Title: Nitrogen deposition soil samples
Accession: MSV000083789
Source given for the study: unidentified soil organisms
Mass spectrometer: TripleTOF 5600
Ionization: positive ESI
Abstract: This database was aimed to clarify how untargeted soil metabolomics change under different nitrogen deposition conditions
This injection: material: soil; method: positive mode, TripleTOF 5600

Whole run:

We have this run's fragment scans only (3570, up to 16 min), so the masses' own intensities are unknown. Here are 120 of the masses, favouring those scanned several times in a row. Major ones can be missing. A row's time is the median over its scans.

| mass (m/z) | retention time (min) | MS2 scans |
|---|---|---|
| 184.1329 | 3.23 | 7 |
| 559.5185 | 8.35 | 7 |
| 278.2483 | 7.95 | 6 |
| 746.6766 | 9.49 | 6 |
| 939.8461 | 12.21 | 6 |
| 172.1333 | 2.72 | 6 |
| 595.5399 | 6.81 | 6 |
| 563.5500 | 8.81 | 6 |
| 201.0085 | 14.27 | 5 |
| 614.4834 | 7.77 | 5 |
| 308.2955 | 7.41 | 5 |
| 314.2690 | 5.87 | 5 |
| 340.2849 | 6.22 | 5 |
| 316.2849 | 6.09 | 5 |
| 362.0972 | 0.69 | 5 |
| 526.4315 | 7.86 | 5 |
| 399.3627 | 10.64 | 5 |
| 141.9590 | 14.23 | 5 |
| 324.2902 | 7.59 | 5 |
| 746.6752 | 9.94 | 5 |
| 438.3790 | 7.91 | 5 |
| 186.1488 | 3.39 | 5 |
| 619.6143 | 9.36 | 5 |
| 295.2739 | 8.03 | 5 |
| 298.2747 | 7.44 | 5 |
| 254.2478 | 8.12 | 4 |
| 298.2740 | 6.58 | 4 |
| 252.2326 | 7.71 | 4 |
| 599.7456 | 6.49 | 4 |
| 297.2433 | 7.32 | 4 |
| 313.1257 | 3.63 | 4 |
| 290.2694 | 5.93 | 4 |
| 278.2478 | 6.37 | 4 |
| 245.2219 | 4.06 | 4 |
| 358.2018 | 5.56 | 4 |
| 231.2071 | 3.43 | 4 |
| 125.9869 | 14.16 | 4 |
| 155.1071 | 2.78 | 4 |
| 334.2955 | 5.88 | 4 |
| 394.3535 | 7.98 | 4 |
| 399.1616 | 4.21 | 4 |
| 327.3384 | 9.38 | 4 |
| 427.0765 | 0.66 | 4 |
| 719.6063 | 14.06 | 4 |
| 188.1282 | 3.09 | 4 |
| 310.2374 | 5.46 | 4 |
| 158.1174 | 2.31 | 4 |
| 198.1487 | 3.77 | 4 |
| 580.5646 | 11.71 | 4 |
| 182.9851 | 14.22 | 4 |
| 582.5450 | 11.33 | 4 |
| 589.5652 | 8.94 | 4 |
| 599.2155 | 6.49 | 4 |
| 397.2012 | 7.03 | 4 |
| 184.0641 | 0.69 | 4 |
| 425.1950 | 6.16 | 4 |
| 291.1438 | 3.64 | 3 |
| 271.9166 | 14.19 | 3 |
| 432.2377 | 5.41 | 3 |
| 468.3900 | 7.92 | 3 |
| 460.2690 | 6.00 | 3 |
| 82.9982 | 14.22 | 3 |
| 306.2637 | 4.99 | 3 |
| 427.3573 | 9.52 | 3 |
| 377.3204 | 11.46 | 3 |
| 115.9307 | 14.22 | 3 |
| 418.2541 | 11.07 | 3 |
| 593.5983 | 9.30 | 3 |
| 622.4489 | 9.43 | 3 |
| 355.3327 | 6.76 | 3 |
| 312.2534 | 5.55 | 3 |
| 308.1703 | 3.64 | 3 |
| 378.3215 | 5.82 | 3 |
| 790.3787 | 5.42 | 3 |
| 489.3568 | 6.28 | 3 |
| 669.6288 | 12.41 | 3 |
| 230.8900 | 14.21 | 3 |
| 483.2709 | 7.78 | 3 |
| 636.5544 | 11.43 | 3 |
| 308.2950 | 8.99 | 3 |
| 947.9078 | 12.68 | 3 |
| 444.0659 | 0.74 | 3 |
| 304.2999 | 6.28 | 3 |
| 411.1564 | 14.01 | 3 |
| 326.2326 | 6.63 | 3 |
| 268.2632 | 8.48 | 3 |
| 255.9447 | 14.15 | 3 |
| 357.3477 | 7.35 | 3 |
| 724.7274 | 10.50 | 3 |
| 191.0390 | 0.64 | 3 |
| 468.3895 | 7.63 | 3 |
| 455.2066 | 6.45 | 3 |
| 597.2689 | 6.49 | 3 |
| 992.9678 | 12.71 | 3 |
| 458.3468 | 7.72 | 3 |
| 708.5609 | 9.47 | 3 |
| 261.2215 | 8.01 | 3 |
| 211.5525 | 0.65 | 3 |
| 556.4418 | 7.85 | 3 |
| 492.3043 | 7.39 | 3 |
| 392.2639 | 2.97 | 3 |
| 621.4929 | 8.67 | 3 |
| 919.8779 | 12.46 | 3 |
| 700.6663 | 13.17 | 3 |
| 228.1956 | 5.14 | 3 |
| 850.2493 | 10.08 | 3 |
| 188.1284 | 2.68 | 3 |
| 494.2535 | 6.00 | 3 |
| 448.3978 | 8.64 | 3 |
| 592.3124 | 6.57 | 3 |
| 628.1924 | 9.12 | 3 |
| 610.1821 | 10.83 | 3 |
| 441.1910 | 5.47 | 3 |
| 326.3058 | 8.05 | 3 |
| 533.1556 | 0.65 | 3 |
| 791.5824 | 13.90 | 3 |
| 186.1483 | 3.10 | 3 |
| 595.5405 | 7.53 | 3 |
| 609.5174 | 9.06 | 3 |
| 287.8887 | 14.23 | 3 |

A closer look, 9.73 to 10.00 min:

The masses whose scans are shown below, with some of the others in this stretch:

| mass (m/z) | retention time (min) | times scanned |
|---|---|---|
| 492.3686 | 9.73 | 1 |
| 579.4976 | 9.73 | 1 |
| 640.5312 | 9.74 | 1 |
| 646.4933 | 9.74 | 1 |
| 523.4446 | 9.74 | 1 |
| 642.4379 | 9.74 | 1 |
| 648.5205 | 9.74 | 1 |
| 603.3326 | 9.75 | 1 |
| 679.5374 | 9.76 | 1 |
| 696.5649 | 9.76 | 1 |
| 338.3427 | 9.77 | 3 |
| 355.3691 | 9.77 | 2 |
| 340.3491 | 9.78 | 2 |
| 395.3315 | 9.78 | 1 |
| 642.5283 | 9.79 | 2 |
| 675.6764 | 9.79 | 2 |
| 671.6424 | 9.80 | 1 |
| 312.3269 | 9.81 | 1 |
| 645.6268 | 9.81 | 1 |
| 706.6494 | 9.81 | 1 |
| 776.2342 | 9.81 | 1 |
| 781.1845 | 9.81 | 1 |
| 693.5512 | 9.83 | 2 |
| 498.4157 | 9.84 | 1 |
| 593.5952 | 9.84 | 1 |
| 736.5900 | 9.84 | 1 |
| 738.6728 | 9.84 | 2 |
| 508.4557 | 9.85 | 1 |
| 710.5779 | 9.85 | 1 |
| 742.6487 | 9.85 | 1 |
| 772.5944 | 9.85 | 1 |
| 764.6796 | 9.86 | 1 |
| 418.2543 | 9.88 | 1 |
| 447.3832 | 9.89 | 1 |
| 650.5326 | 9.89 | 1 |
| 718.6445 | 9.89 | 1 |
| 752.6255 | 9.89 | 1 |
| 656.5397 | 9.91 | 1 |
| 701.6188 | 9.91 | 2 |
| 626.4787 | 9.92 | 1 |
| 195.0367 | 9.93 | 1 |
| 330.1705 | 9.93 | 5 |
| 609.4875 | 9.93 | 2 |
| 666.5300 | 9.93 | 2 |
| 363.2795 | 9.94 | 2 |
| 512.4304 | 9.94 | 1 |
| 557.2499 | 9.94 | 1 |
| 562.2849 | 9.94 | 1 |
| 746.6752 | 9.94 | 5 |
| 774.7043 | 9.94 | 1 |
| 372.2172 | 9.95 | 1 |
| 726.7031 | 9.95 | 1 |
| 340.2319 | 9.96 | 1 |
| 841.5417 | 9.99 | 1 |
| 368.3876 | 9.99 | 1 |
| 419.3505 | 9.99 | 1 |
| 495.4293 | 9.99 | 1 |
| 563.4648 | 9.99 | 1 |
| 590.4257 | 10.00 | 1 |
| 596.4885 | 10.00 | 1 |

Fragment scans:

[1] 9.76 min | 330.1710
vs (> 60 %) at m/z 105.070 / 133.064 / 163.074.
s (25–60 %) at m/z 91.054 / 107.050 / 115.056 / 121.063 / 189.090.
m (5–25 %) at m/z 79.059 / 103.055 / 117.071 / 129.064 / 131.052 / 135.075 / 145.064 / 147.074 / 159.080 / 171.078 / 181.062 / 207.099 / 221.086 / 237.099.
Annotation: Tentatively c1cc(OCC2CO2)ccc1Cc1ccc(OCC2CO2)cc1 or a related isomer (C19H20O4, [M+NH4]+). Confidence 0.56.
Chance of each structure for C19H20O4 [M+NH4]+:
- c1cc(OCC2CO2)ccc1Cc1ccc(OCC2CO2)cc1, p=30%
- c1ccc(OCC2CO2)c(Cc2ccccc2OCC2CO2)c1, p=12%
- c1ccc(OCC2CO2)c(Cc2ccc(OCC3CO3)cc2)c1, p=7%
- none of these, p=51%
Annotated peaks:
- 189.090: C12H13O2+
- 159.080: C11H11O+
- 145.064: C10H9O+
- 133.064: C9H9O+
- 117.071: C9H9+
- 107.050: C7H7O+
- 105.070: C8H9+
- 103.055: C8H7+
- 91.054: C7H7+

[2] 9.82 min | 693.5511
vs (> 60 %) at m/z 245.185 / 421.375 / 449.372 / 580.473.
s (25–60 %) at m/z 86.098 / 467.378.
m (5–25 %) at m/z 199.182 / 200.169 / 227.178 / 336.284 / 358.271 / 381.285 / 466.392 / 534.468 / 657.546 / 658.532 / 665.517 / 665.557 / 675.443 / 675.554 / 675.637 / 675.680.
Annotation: Neutral losses: CO to 665.557. Fragments with one fitting formula: 86.098 C5H12N+. Possible markers: 86.098 (leucine or isoleucine immonium). Formula: undetermined. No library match.

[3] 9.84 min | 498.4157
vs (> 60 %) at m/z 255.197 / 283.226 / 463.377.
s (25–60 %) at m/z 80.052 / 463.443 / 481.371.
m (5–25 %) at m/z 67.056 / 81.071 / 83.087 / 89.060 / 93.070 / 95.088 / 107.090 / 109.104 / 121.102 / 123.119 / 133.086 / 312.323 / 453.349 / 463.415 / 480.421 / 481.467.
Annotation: Level 3: DG 12:1_14:1 | C29H52O5 | [M+NH4]+.
Annotated peaks:
- 463.377: C29H51O4+
- 283.226: C17H31O3+
- 255.197: C15H27O3+
- 121.102: C9H13+
- 93.070: C7H9+
- 81.071: C6H9+

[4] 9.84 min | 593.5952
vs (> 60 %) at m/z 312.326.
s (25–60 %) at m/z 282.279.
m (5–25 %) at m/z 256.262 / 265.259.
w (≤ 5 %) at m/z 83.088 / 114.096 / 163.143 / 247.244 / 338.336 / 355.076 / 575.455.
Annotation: Ranked ion formulas (unconfirmed): C38H77N2O2+ 0.38. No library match.

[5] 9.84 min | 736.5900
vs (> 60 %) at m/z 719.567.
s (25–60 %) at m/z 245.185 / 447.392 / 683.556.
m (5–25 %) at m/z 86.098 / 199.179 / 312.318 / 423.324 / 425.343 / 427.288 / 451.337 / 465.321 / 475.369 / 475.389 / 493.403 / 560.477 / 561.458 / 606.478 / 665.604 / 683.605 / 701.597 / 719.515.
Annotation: Neutral losses: NH3 to 719.567. Fragments with one fitting formula: 86.098 C5H12N+. Possible markers: 86.098 (leucine or isoleucine immonium). Formula: undetermined. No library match.

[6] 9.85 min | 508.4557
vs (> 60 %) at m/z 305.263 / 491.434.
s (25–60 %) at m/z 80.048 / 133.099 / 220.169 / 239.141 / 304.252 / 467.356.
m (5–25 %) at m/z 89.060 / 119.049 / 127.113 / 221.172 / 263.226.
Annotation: Fragments with one fitting formula: 127.113 C8H15O+, 89.060 C4H9O2+. Possible markers: 89.060 (polyethylene glycol unit). Formula: undetermined. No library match.

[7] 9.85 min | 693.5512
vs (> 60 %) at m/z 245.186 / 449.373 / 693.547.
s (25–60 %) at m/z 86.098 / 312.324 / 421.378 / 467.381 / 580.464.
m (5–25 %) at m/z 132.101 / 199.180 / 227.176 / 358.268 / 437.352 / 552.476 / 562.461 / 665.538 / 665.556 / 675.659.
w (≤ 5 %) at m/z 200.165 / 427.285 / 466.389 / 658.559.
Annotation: Best ion formula, uncertain: C39H73N4O6+. Confidence 0.68.
Annotated peaks:
- 693.547: precursor
- 665.556: C38H73N4O5+
- 580.464: C33H62N3O5+
- 437.352: C24H45N4O3+
- 358.268: C18H36N3O4+
- 312.324: C20H42NO+
- 245.186: C12H25N2O3+
- 227.176: C12H23N2O2+
- 200.165: C11H22NO2+
- 199.180: C11H23N2O+
- 132.101: C6H14NO2+
- 86.098: C5H12N+

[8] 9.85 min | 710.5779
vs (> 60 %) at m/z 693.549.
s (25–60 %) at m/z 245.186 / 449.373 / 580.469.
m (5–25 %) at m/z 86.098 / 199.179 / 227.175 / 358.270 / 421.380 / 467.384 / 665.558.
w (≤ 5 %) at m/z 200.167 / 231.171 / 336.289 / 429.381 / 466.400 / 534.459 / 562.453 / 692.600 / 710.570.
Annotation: Best ion formula, uncertain: C39H76N5O6+. Confidence 0.65.
Annotated peaks:
- 693.549: C39H73N4O6+
- 665.558: C38H73N4O5+
- 421.380: C26H49N2O2+
- 358.270: C18H36N3O4+
- 245.186: C12H25N2O3+
- 227.175: C12H23N2O2+
- 86.098: C5H12N+

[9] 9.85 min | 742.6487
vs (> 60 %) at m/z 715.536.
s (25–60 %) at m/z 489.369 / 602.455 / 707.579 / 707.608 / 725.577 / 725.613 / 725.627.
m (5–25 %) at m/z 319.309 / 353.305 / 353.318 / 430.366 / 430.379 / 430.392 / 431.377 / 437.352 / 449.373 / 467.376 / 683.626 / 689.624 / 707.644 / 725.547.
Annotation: Best ion formula, uncertain: C46H84N3O4+. This ion alone may not settle the call. Confidence 0.63.
Annotated peaks:
- 725.613: C46H81N2O4+
- 707.608: C46H79N2O3+
- 689.624: C43H81N2O4+
- 489.369: C29H49N2O4+
- 449.373: C27H49N2O3+
- 430.392: C25H52NO4+
- 430.379: C27H48N3O+
- 353.305: C22H41O3+
- 319.309: C21H39N2+

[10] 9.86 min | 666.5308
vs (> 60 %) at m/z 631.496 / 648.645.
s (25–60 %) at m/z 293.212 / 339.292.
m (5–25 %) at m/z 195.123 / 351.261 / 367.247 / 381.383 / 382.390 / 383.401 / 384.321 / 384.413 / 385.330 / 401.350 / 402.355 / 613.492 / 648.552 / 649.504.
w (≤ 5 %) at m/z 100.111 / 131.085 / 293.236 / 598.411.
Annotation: Composition C39H72NO7+; not identified further. Confidence 0.94. Class: Glycerolipids.
Annotated peaks:
- 649.504: C39H69O7+
- 631.496: C39H67O6+
- 402.355: C23H48NO4+
- 385.330: C23H45O4+
- 367.247: C21H35O5+
- 293.212: C18H29O3+
- 195.123: C8H19O5+
- 131.085: C10H11+

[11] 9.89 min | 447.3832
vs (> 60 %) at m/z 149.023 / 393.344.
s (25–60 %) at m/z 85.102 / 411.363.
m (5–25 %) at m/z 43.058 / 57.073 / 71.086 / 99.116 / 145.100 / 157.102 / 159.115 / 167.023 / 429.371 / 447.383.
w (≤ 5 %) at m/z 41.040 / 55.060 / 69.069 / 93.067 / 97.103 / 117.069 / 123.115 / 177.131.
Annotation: C29H51O3+; most likely C29H50O3 as [M+H]+. No structure assigned.

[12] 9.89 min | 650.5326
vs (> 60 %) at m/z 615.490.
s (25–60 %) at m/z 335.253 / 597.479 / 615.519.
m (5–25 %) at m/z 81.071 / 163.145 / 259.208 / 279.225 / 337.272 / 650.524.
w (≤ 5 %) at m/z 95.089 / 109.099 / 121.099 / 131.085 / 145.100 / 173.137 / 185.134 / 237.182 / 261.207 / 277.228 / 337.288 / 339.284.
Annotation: Best ion formula, uncertain: C39H72NO6+.

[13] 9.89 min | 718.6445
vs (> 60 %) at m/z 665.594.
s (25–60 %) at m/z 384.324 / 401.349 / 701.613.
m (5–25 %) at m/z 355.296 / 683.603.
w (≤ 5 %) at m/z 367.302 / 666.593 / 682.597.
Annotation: C44H84N3O4+; most likely C44H80N2O4 as [M+NH4]+. No structure assigned. Confidence 0.72.
Annotated peaks:
- 701.613: C44H81N2O4+
- 683.603: C44H79N2O3+
- 665.594: C44H77N2O2+
- 355.296: C20H39N2O3+

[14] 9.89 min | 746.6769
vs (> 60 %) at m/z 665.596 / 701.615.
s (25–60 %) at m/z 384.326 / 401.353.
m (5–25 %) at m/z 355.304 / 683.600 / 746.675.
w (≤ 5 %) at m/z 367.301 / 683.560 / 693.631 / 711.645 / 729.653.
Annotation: Best ion formula, uncertain: C46H88N3O4+. This ion alone may not settle the call. Confidence 0.65.
Annotated peaks:
- 746.675: precursor
- 701.615: C44H81N2O4+
- 693.631: C46H81N2O2+
- 665.596: C44H77N2O2+
- 401.353: C26H45N2O+
- 384.326: C26H42NO+

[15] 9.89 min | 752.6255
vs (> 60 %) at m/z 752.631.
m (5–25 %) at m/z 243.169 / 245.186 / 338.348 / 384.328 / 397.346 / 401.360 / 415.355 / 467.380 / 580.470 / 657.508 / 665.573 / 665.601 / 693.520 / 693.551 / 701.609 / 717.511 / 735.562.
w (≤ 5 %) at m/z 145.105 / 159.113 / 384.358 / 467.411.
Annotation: Neutral losses: C3H9N to 693.551. Formula: undetermined. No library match.

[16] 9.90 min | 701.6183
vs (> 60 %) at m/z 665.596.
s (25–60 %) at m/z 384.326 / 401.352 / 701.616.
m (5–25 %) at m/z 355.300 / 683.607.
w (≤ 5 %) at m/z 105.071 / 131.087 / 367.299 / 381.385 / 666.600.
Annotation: Tentatively CCCCCCC(O)CCCCCCCCCCC(=O)NCc1cccc(CNC(=O)CCCCCCCCCCC(O)CCCCCC)c1 or a related isomer (C44H80N2O4, [M+H]+). Confidence 0.55.
Annotated peaks:
- 701.616: precursor
- 683.607: C44H79N2O3+
- 665.596: C44H77N2O2+
- 401.352: C26H45N2O+
- 384.326: C26H42NO+
- 355.300: C25H39O+

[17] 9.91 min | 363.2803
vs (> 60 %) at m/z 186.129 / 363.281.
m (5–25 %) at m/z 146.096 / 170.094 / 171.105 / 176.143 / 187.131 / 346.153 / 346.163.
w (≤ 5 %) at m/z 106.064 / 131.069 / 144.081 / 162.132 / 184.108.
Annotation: Tentatively Bis(2,6-diisopropylphenyl)carbodiimide, CC(C)c1cccc(C(C)C)c1N=C=Nc1c(C(C)C)cccc1C(C)C (C25H34N2, [M+H]+). Confidence 0.55.
Chance of each structure for C25H34N2 [M+H]+:
- Bis(2,6-diisopropylphenyl)carbodiimide, CC(C)c1cccc(C(C)C)c1N=C=Nc1c(C(C)C)cccc1C(C)C, p=55%
- N,N'-bis[2,3-di(propan-2-yl)phenyl]methanediimine, CC(C)c1cccc(N=C=Nc2cccc(C(C)C)c2C(C)C)c1C(C)C, p=4%
- CC(C)c1ccc(N=C=Nc2c(C(C)C)cccc2C(C)C)c(C(C)C)c1, p=4%
- none of these, p=37%
Annotated peaks:
- 363.281: precursor
- 186.129: C13H16N+
- 176.143: C12H18N+
- 146.096: C10H12N+

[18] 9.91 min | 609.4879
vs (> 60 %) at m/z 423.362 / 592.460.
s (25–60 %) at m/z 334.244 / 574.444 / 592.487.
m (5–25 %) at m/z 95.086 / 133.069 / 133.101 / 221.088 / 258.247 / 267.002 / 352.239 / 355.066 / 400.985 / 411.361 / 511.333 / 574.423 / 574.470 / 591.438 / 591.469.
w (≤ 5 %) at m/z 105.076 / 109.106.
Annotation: Composition C32H69N2O6S+; not identified further. This scan alone may not settle the call.

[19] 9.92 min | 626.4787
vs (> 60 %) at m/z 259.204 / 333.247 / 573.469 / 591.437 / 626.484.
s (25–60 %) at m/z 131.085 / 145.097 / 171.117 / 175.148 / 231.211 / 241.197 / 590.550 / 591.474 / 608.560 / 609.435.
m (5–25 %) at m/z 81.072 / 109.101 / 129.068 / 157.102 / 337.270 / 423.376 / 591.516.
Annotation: Best ion formula, uncertain: C39H64NO5+. Confidence 0.83.
Annotated peaks:
- 626.484: precursor
- 591.437: C39H59O4+
- 259.204: C18H27O+
- 241.197: C18H25+
- 231.211: C17H27+
- 175.148: C13H19+
- 171.117: C13H15+
- 157.102: C12H13+
- 131.085: C10H11+
- 109.101: C8H13+

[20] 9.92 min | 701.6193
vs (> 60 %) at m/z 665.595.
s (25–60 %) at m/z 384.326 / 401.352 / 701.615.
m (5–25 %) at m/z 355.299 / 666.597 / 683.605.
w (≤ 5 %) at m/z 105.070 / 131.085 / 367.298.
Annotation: Tentatively CCCCCCC(O)CCCCCCCCCCC(=O)NCc1cccc(CNC(=O)CCCCCCCCCCC(O)CCCCCC)c1 or a related isomer (C44H80N2O4, [M+H]+). Confidence 0.55. Class: Fatty Acyls.
Annotated peaks:
- 701.615: precursor
- 683.605: C44H79N2O3+
- 665.595: C44H77N2O2+
- 401.352: C26H45N2O+
- 384.326: C26H42NO+
- 355.299: C25H39O+

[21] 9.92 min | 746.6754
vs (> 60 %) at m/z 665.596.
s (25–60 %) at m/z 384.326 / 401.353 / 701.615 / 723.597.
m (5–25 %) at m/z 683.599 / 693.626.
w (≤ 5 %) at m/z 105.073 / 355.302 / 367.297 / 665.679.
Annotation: Best ion formula, uncertain: C46H88N3O4+. This ion alone may not settle the call. Confidence 0.64.
Annotated peaks:
- 701.615: C44H81N2O4+
- 693.626: C46H81N2O2+
- 665.596: C44H77N2O2+
- 401.353: C26H45N2O+
- 384.326: C26H42NO+

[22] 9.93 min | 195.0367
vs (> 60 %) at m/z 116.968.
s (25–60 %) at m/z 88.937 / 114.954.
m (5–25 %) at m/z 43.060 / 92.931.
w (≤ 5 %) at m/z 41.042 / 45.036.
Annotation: Reads as inorganic or metal-containing ion. Confidence 0.80.

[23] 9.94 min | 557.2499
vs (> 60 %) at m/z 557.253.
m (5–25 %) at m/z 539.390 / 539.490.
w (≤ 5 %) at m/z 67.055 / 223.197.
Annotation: Best ion formula, uncertain: C32H38NaO7+. This ion alone may not settle the call.

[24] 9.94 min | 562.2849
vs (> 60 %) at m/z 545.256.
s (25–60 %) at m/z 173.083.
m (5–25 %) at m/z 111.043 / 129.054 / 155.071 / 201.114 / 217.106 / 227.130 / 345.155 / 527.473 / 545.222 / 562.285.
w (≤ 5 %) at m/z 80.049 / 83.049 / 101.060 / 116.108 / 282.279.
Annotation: Best ion formula, uncertain: C26H44NO12+. Confidence 0.69.
Annotated peaks:
- 562.285: precursor
- 545.256: C26H41O12+
- 345.155: C16H25O8+
- 282.279: C18H36NO+
- 217.106: C10H17O5+
- 173.083: C8H13O4+
- 155.071: C8H11O3+
- 129.054: C6H9O3+
- 111.043: C6H7O2+

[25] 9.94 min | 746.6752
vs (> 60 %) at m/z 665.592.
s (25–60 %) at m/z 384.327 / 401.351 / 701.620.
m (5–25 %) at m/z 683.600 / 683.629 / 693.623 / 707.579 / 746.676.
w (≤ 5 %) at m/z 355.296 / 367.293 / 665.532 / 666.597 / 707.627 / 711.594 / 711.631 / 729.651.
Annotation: Best ion formula, uncertain: C46H88N3O4+. This ion alone may not settle the call.

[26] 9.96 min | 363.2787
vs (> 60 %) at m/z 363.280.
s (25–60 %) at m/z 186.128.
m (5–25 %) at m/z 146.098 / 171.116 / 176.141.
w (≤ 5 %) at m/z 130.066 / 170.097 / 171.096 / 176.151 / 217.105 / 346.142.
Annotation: Tentatively Bis(2,6-diisopropylphenyl)carbodiimide, CC(C)c1cccc(C(C)C)c1N=C=Nc1c(C(C)C)cccc1C(C)C or a related isomer (C25H34N2, [M+H]+). Confidence 0.68.
Chance of each structure for C25H34N2 [M+H]+:
- Bis(2,6-diisopropylphenyl)carbodiimide, CC(C)c1cccc(C(C)C)c1N=C=Nc1c(C(C)C)cccc1C(C)C, p=34%
- N,N'-bis[2,3-di(propan-2-yl)phenyl]methanediimine, CC(C)c1cccc(N=C=Nc2cccc(C(C)C)c2C(C)C)c1C(C)C, p=5%
- N,N'-bis[2,4-di(propan-2-yl)phenyl]methanediimine, CC(C)c1ccc(N=C=Nc2ccc(C(C)C)cc2C(C)C)c(C(C)C)c1, p=5%
- none of these, p=56%
Annotated peaks:
- 363.280: precursor
- 186.128: C13H16N+
- 171.116: C13H15+
- 170.097: C12H12N+
- 146.098: C10H12N+
- 130.066: C9H8N+

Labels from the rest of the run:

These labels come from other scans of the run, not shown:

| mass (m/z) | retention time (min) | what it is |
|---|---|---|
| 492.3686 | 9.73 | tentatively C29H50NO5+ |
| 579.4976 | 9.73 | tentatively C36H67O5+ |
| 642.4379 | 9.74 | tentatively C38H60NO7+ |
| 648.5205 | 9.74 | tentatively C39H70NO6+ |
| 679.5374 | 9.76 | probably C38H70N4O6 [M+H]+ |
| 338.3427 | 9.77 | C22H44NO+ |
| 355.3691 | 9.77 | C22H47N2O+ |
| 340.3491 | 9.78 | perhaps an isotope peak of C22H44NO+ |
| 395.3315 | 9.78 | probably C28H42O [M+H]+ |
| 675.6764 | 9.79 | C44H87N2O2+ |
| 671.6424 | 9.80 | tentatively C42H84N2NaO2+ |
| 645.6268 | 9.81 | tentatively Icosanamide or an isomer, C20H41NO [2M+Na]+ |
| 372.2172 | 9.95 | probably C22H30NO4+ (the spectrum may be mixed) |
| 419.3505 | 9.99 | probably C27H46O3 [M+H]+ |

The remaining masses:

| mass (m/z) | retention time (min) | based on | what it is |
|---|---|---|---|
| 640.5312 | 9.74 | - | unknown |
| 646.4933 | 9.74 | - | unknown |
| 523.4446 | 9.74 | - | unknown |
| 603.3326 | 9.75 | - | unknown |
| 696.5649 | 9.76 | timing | probably [M+NH4]+ of the molecule that gives 679.5374 (C38H70N4O6) |
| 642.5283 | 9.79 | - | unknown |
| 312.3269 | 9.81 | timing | probably [M+H]+ of the molecule that gives 645.6268 (tentatively Icosanamide or an isomer) |
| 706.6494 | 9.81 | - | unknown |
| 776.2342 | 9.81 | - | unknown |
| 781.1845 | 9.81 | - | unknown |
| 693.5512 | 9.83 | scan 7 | tentatively C39H73N4O6+ |
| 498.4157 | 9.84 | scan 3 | DG 12:1_14:1, C29H52O5 [M+NH4]+ |
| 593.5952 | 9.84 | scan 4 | unknown |
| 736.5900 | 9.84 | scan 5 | unknown |
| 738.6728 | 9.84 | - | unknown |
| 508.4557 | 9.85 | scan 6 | unknown |
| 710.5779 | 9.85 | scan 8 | tentatively C39H76N5O6+ |
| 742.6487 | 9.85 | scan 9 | tentatively C46H84N3O4+ |
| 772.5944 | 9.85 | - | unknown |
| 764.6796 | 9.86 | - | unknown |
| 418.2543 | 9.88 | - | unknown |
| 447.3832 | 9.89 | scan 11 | probably C29H50O3 [M+H]+ |
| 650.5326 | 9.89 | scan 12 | tentatively C39H72NO6+ |
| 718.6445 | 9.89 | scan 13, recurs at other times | probably C44H80N2O4 [M+NH4]+ (perhaps background, or a peak's tail) |
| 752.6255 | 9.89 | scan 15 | unknown |
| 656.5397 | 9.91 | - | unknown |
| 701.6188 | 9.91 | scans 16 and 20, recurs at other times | tentatively CCCCCCC(O)CCCCCCCCCCC(=O)NCc1cccc(CNC(=O)CCCCCCCCCCC(O)CCCCCC)c1 or an isomer, C44H80N2O4 [M+H]+, usually a lab contaminant (perhaps background, or a peak's tail) |
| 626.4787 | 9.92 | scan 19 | tentatively C39H64NO5+ |
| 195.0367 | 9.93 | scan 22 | probably an inorganic or metal-containing ion |
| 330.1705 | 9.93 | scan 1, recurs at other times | tentatively c1cc(OCC2CO2)ccc1Cc1ccc(OCC2CO2)cc1 or an isomer, C19H20O4 [M+NH4]+, usually a lab contaminant (perhaps background, or a peak's tail) |
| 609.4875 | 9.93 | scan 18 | probably C32H69N2O6S+ |
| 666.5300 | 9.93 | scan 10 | C39H72NO7+ |
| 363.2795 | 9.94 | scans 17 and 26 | tentatively Bis(2,6-diisopropylphenyl)carbodiimide, C25H34N2 [M+H]+, usually a lab contaminant |
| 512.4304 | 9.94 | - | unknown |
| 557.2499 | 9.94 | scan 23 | tentatively C32H38NaO7+ |
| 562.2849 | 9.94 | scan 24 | tentatively C26H44NO12+ |
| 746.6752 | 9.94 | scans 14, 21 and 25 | tentatively C46H88N3O4+ |
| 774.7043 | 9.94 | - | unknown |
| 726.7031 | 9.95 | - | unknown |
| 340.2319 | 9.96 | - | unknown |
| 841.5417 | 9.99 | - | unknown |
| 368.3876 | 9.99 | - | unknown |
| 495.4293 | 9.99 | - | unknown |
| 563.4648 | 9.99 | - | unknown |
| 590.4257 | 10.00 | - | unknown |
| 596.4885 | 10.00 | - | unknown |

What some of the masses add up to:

- At 9.76 min, 2 masses probably come from one molecule, C38H70N4O6: 679.5374 [M+H]+ and 696.5649 [M+NH4]+.
- At 9.81 min, 2 masses probably come from one molecule, tentatively Icosanamide or an isomer (C20H41NO): 645.6268 [2M+Na]+ and 312.3269 [M+H]+.